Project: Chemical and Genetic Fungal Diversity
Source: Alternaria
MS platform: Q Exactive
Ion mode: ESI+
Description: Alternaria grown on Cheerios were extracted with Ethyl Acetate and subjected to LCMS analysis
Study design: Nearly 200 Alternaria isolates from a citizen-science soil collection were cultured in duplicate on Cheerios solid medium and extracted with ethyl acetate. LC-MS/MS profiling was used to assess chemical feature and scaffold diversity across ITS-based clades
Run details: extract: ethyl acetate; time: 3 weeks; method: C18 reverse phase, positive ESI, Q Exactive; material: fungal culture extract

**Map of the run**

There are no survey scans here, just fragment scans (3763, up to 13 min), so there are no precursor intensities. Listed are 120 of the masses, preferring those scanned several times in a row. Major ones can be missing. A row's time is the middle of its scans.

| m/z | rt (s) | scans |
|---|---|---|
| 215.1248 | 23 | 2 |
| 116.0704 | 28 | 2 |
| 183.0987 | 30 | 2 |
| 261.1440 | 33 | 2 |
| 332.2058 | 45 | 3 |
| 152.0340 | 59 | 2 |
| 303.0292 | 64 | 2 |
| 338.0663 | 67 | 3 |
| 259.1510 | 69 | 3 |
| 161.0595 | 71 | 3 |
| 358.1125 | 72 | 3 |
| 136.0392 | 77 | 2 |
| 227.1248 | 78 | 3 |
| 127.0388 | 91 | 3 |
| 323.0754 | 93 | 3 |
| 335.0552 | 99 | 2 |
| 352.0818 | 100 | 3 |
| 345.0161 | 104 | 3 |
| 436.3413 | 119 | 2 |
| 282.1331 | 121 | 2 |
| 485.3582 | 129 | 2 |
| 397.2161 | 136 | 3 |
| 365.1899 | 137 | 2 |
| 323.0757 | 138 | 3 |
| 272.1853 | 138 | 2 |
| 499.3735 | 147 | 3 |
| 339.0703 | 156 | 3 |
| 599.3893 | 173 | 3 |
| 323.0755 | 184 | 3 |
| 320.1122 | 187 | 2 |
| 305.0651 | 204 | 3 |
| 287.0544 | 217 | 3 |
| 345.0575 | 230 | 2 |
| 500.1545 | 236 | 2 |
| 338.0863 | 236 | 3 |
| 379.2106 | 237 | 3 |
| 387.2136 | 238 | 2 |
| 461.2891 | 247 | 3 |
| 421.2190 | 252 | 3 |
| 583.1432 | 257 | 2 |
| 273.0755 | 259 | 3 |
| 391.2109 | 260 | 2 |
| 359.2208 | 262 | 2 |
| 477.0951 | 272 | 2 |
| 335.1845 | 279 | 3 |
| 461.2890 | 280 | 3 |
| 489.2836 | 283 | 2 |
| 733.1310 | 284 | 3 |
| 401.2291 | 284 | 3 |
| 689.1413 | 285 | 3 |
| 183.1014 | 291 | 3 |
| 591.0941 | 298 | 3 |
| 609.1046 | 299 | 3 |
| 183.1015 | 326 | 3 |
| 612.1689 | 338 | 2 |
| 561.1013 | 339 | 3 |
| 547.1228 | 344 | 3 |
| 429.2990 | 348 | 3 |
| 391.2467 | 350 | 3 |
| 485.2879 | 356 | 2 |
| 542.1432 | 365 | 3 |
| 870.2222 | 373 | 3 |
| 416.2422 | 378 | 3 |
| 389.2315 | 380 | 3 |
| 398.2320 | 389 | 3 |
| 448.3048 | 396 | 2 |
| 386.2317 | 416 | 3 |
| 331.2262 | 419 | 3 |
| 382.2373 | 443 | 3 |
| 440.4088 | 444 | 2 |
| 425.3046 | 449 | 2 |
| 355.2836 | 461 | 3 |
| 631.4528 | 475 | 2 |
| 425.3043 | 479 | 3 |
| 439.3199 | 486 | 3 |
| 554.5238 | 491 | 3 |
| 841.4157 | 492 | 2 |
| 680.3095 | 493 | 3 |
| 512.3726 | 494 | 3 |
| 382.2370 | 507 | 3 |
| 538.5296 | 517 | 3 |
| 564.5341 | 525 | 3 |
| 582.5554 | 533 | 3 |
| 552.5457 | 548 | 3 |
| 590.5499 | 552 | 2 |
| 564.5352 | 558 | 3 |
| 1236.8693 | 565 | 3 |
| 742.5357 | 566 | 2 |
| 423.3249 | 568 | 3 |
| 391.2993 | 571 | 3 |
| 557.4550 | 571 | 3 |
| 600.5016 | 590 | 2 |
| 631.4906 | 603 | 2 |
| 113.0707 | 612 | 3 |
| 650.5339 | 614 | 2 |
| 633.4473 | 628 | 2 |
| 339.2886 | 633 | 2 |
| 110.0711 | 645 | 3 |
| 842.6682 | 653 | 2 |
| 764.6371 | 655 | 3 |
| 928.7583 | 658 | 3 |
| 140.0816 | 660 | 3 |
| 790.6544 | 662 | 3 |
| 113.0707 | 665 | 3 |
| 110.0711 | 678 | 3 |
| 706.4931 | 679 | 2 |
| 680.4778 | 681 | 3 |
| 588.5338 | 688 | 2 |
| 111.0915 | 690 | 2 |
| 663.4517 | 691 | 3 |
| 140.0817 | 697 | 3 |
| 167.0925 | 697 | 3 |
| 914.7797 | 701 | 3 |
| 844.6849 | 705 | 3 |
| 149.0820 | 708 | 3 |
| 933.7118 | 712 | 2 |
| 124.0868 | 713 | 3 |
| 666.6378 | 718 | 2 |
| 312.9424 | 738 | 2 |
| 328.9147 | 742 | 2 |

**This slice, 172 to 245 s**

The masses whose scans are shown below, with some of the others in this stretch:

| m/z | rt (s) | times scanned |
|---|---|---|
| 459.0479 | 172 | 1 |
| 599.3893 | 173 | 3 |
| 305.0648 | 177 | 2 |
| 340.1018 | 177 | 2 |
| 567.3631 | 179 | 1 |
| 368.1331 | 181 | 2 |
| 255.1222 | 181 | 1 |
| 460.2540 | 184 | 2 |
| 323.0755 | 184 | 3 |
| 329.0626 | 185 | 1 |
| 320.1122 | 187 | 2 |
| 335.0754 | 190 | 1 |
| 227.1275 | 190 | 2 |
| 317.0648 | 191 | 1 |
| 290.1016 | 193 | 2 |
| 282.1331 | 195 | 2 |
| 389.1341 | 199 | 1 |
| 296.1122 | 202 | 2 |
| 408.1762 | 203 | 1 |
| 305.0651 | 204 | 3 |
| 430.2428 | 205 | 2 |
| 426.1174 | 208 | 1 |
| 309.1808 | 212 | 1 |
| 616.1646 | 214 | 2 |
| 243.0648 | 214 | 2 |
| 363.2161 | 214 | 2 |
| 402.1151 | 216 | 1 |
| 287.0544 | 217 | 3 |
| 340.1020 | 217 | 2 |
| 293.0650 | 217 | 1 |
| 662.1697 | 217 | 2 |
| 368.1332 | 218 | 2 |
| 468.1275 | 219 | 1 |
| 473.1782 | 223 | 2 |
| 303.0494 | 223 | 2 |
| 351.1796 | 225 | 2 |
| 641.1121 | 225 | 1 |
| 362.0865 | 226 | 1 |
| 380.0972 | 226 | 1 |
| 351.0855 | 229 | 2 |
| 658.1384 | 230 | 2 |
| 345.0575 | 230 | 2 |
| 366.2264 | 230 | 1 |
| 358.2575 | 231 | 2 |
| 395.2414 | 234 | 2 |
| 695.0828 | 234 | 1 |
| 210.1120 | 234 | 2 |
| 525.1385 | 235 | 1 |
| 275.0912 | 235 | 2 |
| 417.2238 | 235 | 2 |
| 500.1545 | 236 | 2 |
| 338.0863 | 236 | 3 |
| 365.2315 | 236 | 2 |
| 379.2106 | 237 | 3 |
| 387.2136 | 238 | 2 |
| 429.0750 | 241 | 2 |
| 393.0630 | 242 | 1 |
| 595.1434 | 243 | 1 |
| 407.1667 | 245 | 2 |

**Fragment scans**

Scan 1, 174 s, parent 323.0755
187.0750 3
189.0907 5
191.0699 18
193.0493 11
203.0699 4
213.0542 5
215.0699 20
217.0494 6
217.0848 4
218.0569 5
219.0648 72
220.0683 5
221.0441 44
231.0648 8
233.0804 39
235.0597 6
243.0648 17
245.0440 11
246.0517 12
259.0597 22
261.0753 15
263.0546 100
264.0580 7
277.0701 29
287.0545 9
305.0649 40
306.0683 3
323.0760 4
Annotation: The ion is C15H15O8+.
Peaks:
189.0907 = C12H13O2+ (loss of C3H2O6)
191.0699 = C11H11O3+ (loss of C4H4O5)
193.0493 = C10H9O4+ (loss of C5H6O4)
203.0699 = C12H11O3+ (loss of C3H4O5)
213.0542 = C13H9O3+ (loss of C2H6O5)
215.0699 = C13H11O3+ (loss of C2H4O5)
217.0494 = C12H9O4+ (loss of C3H6O4)
219.0648 = C12H11O4+ (loss of C3H4O4)
221.0441 = C11H9O5+ (loss of C4H6O3)
231.0648 = C13H11O4+ (loss of C2H4O4)
233.0804 = C13H13O4+ (loss of C2H2O4)
235.0597 = C12H11O5+ (loss of C3H4O3)
243.0648 = C14H11O4+ (loss of CH4O4)
245.0440 = C13H9O5+ (loss of C2H6O3)
246.0517 = C13H10O5+•
259.0597 = C14H11O5+ (loss of CH2O2 + H2O)
261.0753 = C14H13O5+ (loss of CH2O3)
263.0546 = C13H11O6+ (loss of C2H4O2)
277.0701 = C14H13O6+ (loss of CH2O2)
287.0545 = C15H11O6+ (loss of 2 H2O)
305.0649 = C15H13O7+ (loss of H2O)
323.0760 = C15H15O8+ (precursor)

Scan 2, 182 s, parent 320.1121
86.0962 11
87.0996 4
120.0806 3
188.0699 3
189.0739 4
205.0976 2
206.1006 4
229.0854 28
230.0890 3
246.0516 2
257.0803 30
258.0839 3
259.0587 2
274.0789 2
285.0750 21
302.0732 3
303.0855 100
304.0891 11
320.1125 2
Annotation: The ion is C16H18NO6+.
Peaks:
229.0854 = C14H13O3+ (loss of C2H5NO3)
257.0803 = C15H13O4+ (loss of CH5NO2)
285.0750 = C16H13O5+ (loss of H2O + NH3)
303.0855 = C16H15O6+ (loss of NH3)
320.1125 = C16H18NO6+ (precursor)

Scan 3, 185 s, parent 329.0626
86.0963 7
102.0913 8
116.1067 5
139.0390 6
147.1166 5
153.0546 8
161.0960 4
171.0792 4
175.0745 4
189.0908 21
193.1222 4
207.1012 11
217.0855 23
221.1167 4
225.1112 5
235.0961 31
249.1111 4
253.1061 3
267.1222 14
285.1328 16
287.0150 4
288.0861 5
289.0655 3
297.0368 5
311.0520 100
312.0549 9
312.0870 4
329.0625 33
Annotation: Best ion formula, uncertain: C15H14NaO7+.
Peaks:
139.0390 = C7H7O3+ (loss of C8H7NaO4)
153.0546 = C8H9O3+ (loss of C7H5NaO4)
189.0908 = C12H13O2+ (loss of C3HNaO5)
217.0855 = C13H13O3+ (loss of C2HNaO4)
297.0368 = C14H10NaO6+ (loss of CH4O)
311.0520 = C15H12NaO6+ (loss of H2O)
329.0625 = C15H14NaO7+ (precursor)

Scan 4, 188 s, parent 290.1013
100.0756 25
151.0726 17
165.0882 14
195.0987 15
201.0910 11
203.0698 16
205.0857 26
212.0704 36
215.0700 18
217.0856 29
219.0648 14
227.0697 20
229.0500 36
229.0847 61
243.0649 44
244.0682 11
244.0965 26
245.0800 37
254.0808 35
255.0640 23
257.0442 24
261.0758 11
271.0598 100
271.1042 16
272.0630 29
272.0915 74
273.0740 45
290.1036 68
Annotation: Neutral losses: NH3 to 273.0740, H2O to 272.0915, 2 H2O to 254.0808, CH3NO to 245.0800. By mass alone: 100.0756 C5H10NO+. Formula: undetermined. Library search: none.

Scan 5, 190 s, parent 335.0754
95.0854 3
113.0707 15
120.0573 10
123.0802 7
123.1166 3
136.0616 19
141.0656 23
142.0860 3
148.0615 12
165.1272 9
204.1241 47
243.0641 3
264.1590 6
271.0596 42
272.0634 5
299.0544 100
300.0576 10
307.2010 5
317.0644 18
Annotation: Likely formula C16H14O8 ([M+H]+, ion C16H15O8+).
Peaks:
123.0802 = C8H11O+
271.0596 = C15H11O5+ (loss of CH2O2 + H2O)
299.0544 = C16H11O6+ (loss of 2 H2O)
317.0644 = C16H13O7+ (loss of H2O)

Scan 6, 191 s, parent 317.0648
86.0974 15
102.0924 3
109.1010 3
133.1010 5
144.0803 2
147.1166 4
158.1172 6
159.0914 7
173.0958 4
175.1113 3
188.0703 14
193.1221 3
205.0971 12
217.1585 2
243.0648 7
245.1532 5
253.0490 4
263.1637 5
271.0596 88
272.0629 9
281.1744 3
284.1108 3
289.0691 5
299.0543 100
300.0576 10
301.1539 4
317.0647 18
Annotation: Comes out with scan 5, and the two masses fit one molecule, C16H14O8, as [M+H]+ there and [M+H-H2O]+ here. Going by this scan only: Neutral losses: H2O to 299.0543, CH2O2 to 271.0596. Formula: undetermined. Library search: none.

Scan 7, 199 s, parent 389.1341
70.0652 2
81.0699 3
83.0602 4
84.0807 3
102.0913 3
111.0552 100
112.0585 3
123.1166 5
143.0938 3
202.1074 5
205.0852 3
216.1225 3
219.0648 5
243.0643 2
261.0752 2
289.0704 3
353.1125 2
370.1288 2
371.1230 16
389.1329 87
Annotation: Neutral losses: H2O to 371.1230. Formula candidates: C19H21N2O7+, score 0.71. If right, neutral C19H20N2O7, [M+H]+. Assuming C19H21N2O7+: fragment formulas: 371.1230 C19H19N2O6+, 219.0648 C12H11O4+, 202.1074 C9H16NO4+, 123.1166 C9H15+, 111.0552 C5H7N2O+. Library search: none.

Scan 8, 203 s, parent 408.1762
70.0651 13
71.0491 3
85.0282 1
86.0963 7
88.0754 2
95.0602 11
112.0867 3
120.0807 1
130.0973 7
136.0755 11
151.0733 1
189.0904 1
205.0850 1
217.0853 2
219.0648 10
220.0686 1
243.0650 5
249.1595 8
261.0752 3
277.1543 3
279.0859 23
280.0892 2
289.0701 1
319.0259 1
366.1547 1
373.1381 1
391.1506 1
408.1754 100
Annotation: Formula candidates: C19H26N3O7+, score 0.84. If right, neutral C19H25N3O7, [M+H]+. Assuming C19H26N3O7+: assigned ions: 391.1506 C19H23N2O7+, 373.1381 C19H21N2O6+, 366.1547 C18H24NO7+, 289.0701 C15H13O6+, 279.0859 C14H15O6+, 277.1543 C15H21N2O3+, 261.0752 C14H13O5+, 249.1595 C14H21N2O2+, 243.0650 C14H11O4+, 219.0648 C12H11O4+, 217.0853 C13H13O3+, 205.0850 C12H13O3+, 136.0755 C8H10NO+, 130.0973 C5H12N3O+, 120.0807 C8H10N+, 112.0867 C5H10N3+, 95.0602 C5H7N2+, 88.0754 C4H10NO+, 86.0963 C5H12N+, 71.0491 C4H7O+, 70.0651 C4H8N+. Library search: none.

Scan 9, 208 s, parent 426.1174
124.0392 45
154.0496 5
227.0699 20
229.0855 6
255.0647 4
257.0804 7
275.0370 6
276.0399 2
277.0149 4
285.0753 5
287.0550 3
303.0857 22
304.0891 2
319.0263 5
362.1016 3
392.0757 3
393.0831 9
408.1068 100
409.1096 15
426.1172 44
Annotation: Best ion formula, uncertain: C22H20NO8+.
Peaks:
124.0392 = C6H6NO2+
154.0496 = C7H8NO3+
227.0699 = C14H11O3+ (loss of C8H9NO5)
229.0855 = C14H13O3+ (loss of C8H7NO5)
257.0804 = C15H13O4+ (loss of C7H7NO4)
285.0753 = C16H13O5+ (loss of C6H7NO3)
303.0857 = C16H15O6+ (loss of C6H5NO2)
408.1068 = C22H18NO7+ (loss of H2O)
426.1172 = C22H20NO8+ (precursor)

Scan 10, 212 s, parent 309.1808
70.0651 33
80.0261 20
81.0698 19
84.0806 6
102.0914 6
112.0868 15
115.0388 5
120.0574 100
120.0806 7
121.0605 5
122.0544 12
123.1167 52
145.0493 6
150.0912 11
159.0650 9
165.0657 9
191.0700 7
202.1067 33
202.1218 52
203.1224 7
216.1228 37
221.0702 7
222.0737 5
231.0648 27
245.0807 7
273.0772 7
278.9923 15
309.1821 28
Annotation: Best ion formula, uncertain: C16H25N2O4+. This spectrum alone may not be enough to confirm it.
Peaks:
70.0651 = C4H8N+
80.0261 = C5H4O+•
81.0698 = C6H9+
84.0806 = C5H10N+
102.0914 = C5H12NO+
115.0388 = C5H7O3+ (loss of C11H18N2O)
120.0574 = C8H8O+•
120.0806 = C8H10N+ (loss of C8H15NO4)
123.1167 = C9H15+ (loss of C7H10N2O4)
145.0493 = C6H9O4+ (loss of C10H16N2)
150.0912 = C9H12NO+ (loss of C7H13NO3)
159.0650 = C7H11O4+ (loss of C9H14N2)
165.0657 = C8H9N2O2+ (loss of C8H16O2)
191.0700 = C11H11O3+ (loss of C5H14N2O)
202.1067 = C9H16NO4+ (loss of C7H9N)
202.1218 = C13H16NO+ (loss of C3H9NO3)
216.1228 = C10H18NO4+ (loss of C6H7N)
309.1821 = C16H25N2O4+ (precursor)

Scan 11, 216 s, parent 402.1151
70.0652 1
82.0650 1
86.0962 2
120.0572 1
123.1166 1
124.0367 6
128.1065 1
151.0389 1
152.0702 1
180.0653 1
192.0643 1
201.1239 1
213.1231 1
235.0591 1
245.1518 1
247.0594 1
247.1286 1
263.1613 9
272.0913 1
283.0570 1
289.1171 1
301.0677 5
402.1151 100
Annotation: By mass alone: 152.0702 C8H10NO2+, 128.1065 C7H14NO+, 123.1166 C9H15+, 86.0962 C5H12N+, 82.0650 C5H8N+, 70.0652 C4H8N+. Possible markers: 86.0962 (leucine or isoleucine immonium). Formula: undetermined. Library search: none.

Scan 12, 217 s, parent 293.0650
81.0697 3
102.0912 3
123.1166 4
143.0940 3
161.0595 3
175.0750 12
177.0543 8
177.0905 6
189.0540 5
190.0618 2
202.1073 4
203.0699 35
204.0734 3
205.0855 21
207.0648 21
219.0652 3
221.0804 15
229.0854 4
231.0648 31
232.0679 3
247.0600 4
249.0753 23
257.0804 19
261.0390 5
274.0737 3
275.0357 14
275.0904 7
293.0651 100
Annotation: Best ion formula, uncertain: C14H13O7+.
Peaks:
81.0697 = C6H9+
161.0595 = C10H9O2+ (loss of C4H4O5)
175.0750 = C11H11O2+ (loss of C3H2O5)
177.0543 = C10H9O3+ (loss of C4H4O4)
177.0905 = C11H13O2+ (loss of C3O5)
189.0540 = C11H9O3+ (loss of C3H4O4)
203.0699 = C12H11O3+ (loss of C2H2O4)
205.0855 = C12H13O3+ (loss of C2O4)
207.0648 = C11H11O4+ (loss of C3H2O3)
219.0652 = C12H11O4+ (loss of C2H2O3)
221.0804 = C12H13O4+ (loss of C2O3)
231.0648 = C13H11O4+ (loss of CH2O3)
247.0600 = C13H11O5+ (loss of CH2O2)
249.0753 = C13H13O5+ (loss of CO2)
261.0390 = C13H9O6+ (loss of CH4O)
293.0651 = C14H13O7+ (precursor)

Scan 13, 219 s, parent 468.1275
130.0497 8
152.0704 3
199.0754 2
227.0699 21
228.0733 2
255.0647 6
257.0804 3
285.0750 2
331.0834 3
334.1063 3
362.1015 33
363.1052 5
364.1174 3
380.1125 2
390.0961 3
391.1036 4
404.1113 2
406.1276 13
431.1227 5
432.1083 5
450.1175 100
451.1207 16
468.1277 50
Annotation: The ion is C24H22NO9+.
Peaks:
130.0497 = C5H8NO3+
227.0699 = C14H11O3+
255.0647 = C15H11O4+
362.1015 = C21H16NO5+ (loss of C3H6O4)
406.1276 = C23H20NO6+ (loss of CH2O3)
432.1083 = C24H18NO7+ (loss of 2 H2O)
450.1175 = C24H20NO8+ (loss of H2O)
468.1277 = C24H22NO9+ (precursor)

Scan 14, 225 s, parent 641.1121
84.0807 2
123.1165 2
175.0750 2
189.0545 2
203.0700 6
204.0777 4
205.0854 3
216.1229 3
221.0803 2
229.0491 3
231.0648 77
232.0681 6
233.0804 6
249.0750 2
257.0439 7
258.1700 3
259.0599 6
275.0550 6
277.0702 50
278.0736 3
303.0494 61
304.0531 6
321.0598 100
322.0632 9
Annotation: The ion is C30H25O16+.
Peaks:
203.0700 = C12H11O3+
231.0648 = C13H11O4+
233.0804 = C13H13O4+
257.0439 = C14H9O5+
259.0599 = C14H11O5+
275.0550 = C14H11O6+
277.0702 = C14H13O6+
303.0494 = C15H11O7+
321.0598 = C15H13O8+

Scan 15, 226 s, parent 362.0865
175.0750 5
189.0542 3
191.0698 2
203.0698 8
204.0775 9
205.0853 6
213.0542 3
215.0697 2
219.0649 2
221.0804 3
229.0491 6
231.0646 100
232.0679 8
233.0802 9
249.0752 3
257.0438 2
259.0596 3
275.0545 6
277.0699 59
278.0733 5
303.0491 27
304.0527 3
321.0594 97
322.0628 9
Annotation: Best ion formula, uncertain: C17H16NO8+.
Peaks:
175.0750 = C11H11O2+ (loss of C6H5NO6)
203.0698 = C12H11O3+ (loss of C5H5NO5)
205.0853 = C12H13O3+ (loss of C5H3NO5)
229.0491 = C13H9O4+ (loss of C4H7NO4)
231.0646 = C13H11O4+ (loss of C4H5NO4)
233.0802 = C13H13O4+ (loss of C4H3NO4)
275.0545 = C14H11O6+ (loss of C3H5NO2)
277.0699 = C14H13O6+ (loss of C3H3NO2)
303.0491 = C15H11O7+ (loss of C2H5NO)
321.0594 = C15H13O8+ (loss of C2H3N)

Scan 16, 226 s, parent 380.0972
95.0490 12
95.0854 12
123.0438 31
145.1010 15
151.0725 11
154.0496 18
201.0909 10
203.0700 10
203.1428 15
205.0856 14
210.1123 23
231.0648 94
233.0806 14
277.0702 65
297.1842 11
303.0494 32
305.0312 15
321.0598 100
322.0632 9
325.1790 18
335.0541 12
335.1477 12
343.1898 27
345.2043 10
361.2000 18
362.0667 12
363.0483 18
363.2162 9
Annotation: Best ion formula, uncertain: C17H18NO9+.
Peaks:
95.0490 = C6H7O+
95.0854 = C7H11+
123.0438 = C7H7O2+
145.1010 = C11H13+
154.0496 = C7H8NO3+
201.0909 = C13H13O2+ (loss of C4H5NO7)
203.0700 = C12H11O3+ (loss of C5H7NO6)
205.0856 = C12H13O3+ (loss of C5H5NO6)
231.0648 = C13H11O4+ (loss of C4H7NO5)
233.0806 = C13H13O4+ (loss of C4H5NO5)
277.0702 = C14H13O6+ (loss of C3H5NO3)
303.0494 = C15H11O7+ (loss of C2H7NO2)
321.0598 = C15H13O8+ (loss of C2H5NO)

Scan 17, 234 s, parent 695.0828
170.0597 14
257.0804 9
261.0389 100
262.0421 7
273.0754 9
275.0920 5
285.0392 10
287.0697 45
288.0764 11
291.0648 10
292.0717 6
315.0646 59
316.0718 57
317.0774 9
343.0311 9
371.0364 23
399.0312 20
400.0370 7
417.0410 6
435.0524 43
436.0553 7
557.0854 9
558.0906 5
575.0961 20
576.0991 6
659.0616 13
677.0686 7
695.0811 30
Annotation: Level 4: C20H19FN8O19 | [M+H]+.
Peaks:
170.0597 = C11H8NO+
261.0389 = C13H9O6+
288.0764 = C17H10N3O2+
659.0616 = C20H16FN8O17+ (loss of 2 H2O)
677.0686 = C20H18FN8O18+ (loss of H2O)
695.0811 = C20H20FN8O19+ (precursor)

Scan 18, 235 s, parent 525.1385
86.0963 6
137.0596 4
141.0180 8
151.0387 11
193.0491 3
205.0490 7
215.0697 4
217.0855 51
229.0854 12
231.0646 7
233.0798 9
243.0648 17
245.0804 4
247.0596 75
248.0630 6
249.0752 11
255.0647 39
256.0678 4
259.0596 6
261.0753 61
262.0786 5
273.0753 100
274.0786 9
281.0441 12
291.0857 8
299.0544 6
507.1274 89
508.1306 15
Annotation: The ion is C27H25O11+.
Peaks:
137.0596 = C8H9O2+
141.0180 = C6H5O4+
151.0387 = C8H7O3+
205.0490 = C11H9O4+
215.0697 = C13H11O3+
217.0855 = C13H13O3+
229.0854 = C14H13O3+
231.0646 = C13H11O4+
233.0798 = C13H13O4+
243.0648 = C14H11O4+
245.0804 = C14H13O4+
247.0596 = C13H11O5+
249.0752 = C13H13O5+
255.0647 = C15H11O4+
259.0596 = C14H11O5+
261.0753 = C14H13O5+
273.0753 = C15H13O5+
281.0441 = C16H9O5+
291.0857 = C15H15O6+
299.0544 = C16H11O6+
507.1274 = C27H23O10+ (loss of H2O)

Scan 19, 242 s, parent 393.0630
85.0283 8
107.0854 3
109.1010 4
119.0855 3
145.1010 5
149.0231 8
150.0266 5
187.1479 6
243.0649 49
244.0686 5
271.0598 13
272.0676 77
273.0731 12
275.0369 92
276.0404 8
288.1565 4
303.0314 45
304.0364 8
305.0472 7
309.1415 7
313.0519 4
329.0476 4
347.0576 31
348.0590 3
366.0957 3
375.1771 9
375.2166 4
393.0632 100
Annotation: Likely formula C18H16O8S ([M+H]+, ion C18H17O8S+).
Peaks:
85.0283 = C4H5O2+
145.1010 = C11H13+
149.0231 = C8H5O3+
243.0649 = C14H11O4+ (loss of C4H6O4S)
271.0598 = C15H11O5+ (loss of C3H6O3S)
272.0676 = C15H12O5+•
275.0369 = C14H11O4S+ (loss of C4H6O4)
303.0314 = C15H11O5S+ (loss of C3H6O3)
305.0472 = C15H13O5S+ (loss of C3H4O3)
313.0519 = C17H13O4S+ (loss of CH4O4)
329.0476 = C17H13O5S+ (loss of CH2O2 + H2O)
347.0576 = C17H15O6S+ (loss of CH2O2)
393.0632 = C18H17O8S+ (precursor)

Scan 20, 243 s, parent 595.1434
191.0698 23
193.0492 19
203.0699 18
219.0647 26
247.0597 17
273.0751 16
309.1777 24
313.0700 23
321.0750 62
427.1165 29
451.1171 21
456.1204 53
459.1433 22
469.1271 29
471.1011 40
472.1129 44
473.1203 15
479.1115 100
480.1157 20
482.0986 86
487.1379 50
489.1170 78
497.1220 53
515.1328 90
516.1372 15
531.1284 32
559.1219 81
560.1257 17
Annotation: Likely formula C30H26O13 ([M+H]+, ion C30H27O13+).
Peaks:
191.0698 = C11H11O3+
193.0492 = C10H9O4+
203.0699 = C12H11O3+
219.0647 = C12H11O4+
247.0597 = C13H11O5+
273.0751 = C15H13O5+
313.0700 = C17H13O6+
321.0750 = C19H13O5+
427.1165 = C26H19O6+ (loss of C4H8O7)
451.1171 = C28H19O6+
456.1204 = C27H20O7+•
459.1433 = C27H23O7+ (loss of C3H4O6)
469.1271 = C28H21O7+ (loss of C2H6O6)
479.1115 = C29H19O7+
482.0986 = C28H18O8+•
487.1379 = C28H23O8+ (loss of C2H4O5)
489.1170 = C27H21O9+ (loss of C3H6O4)
497.1220 = C29H21O8+
515.1328 = C29H23O9+ (loss of CH4O4)
531.1284 = C29H23O10+ (loss of CH2O2 + H2O)
559.1219 = C30H23O11+ (loss of 2 H2O)

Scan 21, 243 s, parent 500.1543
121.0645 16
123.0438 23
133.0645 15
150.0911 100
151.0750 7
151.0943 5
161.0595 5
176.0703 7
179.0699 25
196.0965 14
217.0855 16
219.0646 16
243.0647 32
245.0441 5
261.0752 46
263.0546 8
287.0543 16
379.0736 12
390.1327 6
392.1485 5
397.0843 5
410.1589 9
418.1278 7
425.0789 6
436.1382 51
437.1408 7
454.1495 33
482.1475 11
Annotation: The ion is C25H26NO10+. Likely class: Carboxylic acids and derivatives.
Peaks:
121.0645 = C8H9O+
123.0438 = C7H7O2+
133.0645 = C9H9O+
150.0911 = C9H12NO+
151.0750 = C9H11O2+
161.0595 = C10H9O2+
176.0703 = C10H10NO2+
179.0699 = C10H11O3+
196.0965 = C10H14NO3+
217.0855 = C13H13O3+
219.0646 = C12H11O4+
243.0647 = C14H11O4+
245.0441 = C13H9O5+
261.0752 = C14H13O5+
263.0546 = C13H11O6+
287.0543 = C15H11O6+
390.1327 = C23H20NO5+ (loss of C2H6O5)
392.1485 = C23H22NO5+ (loss of C2H4O5)
410.1589 = C23H24NO6+ (loss of C2H2O4)
418.1278 = C24H20NO6+
436.1382 = C24H22NO7+ (loss of CH2O2 + H2O)
454.1495 = C24H24NO8+ (loss of CH2O2)

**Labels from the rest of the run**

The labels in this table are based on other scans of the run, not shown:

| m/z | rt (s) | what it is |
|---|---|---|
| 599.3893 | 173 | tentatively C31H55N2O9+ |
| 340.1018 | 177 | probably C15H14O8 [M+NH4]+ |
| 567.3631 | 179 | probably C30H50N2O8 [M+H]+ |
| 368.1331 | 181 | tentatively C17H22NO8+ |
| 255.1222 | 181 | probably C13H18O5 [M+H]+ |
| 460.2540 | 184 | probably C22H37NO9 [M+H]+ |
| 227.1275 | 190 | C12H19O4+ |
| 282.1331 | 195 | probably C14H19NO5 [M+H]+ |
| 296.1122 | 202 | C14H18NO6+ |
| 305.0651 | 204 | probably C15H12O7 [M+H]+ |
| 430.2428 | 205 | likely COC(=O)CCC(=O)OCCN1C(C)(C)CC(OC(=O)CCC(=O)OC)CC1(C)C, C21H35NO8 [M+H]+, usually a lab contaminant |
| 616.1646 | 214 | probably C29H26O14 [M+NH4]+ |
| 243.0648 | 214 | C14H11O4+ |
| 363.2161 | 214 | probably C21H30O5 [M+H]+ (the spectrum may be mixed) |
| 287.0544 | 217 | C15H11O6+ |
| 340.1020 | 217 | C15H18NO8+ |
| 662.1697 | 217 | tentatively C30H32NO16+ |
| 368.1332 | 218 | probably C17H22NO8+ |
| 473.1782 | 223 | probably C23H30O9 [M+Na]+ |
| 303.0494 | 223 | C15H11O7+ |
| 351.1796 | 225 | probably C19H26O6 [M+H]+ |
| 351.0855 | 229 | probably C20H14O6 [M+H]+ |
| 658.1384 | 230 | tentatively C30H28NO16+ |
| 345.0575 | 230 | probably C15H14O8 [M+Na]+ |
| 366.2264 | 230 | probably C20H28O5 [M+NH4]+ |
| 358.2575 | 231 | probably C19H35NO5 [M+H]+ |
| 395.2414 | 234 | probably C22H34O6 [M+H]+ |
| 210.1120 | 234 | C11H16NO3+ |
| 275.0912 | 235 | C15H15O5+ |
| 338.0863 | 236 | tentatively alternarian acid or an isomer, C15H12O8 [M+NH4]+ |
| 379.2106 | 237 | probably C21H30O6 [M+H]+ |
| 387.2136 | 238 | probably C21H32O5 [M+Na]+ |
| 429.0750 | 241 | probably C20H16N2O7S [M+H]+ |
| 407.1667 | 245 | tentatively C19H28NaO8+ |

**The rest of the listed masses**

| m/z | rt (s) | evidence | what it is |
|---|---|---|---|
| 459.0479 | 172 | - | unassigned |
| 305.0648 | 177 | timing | probably [M+H-H2O]+ of the molecule that gives 340.1018 (C15H14O8) |
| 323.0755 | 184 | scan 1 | C15H15O8+ |
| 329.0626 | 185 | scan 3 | tentatively C15H14NaO7+ |
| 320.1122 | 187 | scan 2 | C16H18NO6+ |
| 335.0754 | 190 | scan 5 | probably C16H14O8 [M+H]+ |
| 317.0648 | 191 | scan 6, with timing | probably [M+H-H2O]+ of the molecule that gives 335.0754 (C16H14O8) |
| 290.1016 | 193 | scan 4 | unassigned |
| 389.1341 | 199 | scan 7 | unassigned |
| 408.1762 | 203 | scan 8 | unassigned |
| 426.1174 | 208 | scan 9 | tentatively C22H20NO8+ |
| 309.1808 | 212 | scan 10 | tentatively C16H25N2O4+ |
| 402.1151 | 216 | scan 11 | unassigned |
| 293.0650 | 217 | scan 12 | tentatively C14H13O7+ |
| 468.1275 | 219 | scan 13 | C24H22NO9+ |
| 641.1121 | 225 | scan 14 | C30H25O16+ |
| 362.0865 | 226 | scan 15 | tentatively C17H16NO8+ |
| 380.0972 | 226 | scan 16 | tentatively C17H18NO9+ |
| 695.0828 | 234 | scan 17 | probably C20H19FN8O19 [M+H]+ |
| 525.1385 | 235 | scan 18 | C27H25O11+ |
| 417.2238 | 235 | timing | probably [M+Na]+ of the molecule that gives 395.2414 (C22H34O6) |
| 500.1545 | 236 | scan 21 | C25H26NO10+ |
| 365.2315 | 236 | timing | probably [M+H]+ of the molecule that gives 387.2136 (C21H32O5) |
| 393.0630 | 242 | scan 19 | probably C18H16O8S [M+H]+ |
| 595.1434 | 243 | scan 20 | probably C30H26O13 [M+H]+ |

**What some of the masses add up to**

- At 177 s, 2 masses probably come from one molecule, C15H14O8: 340.1018 [M+NH4]+ and 305.0648 [M+H-H2O]+.
- At 190 s, 2 masses probably come from one molecule, C16H14O8: 335.0754 [M+H]+ and 317.0648 [M+H-H2O]+.
- At 234 s, 2 masses probably come from one molecule, C22H34O6: 395.2414 [M+H]+ and 417.2238 [M+Na]+.
- At 238 s, 2 masses probably come from one molecule, C21H32O5: 387.2136 [M+Na]+ and 365.2315 [M+H]+.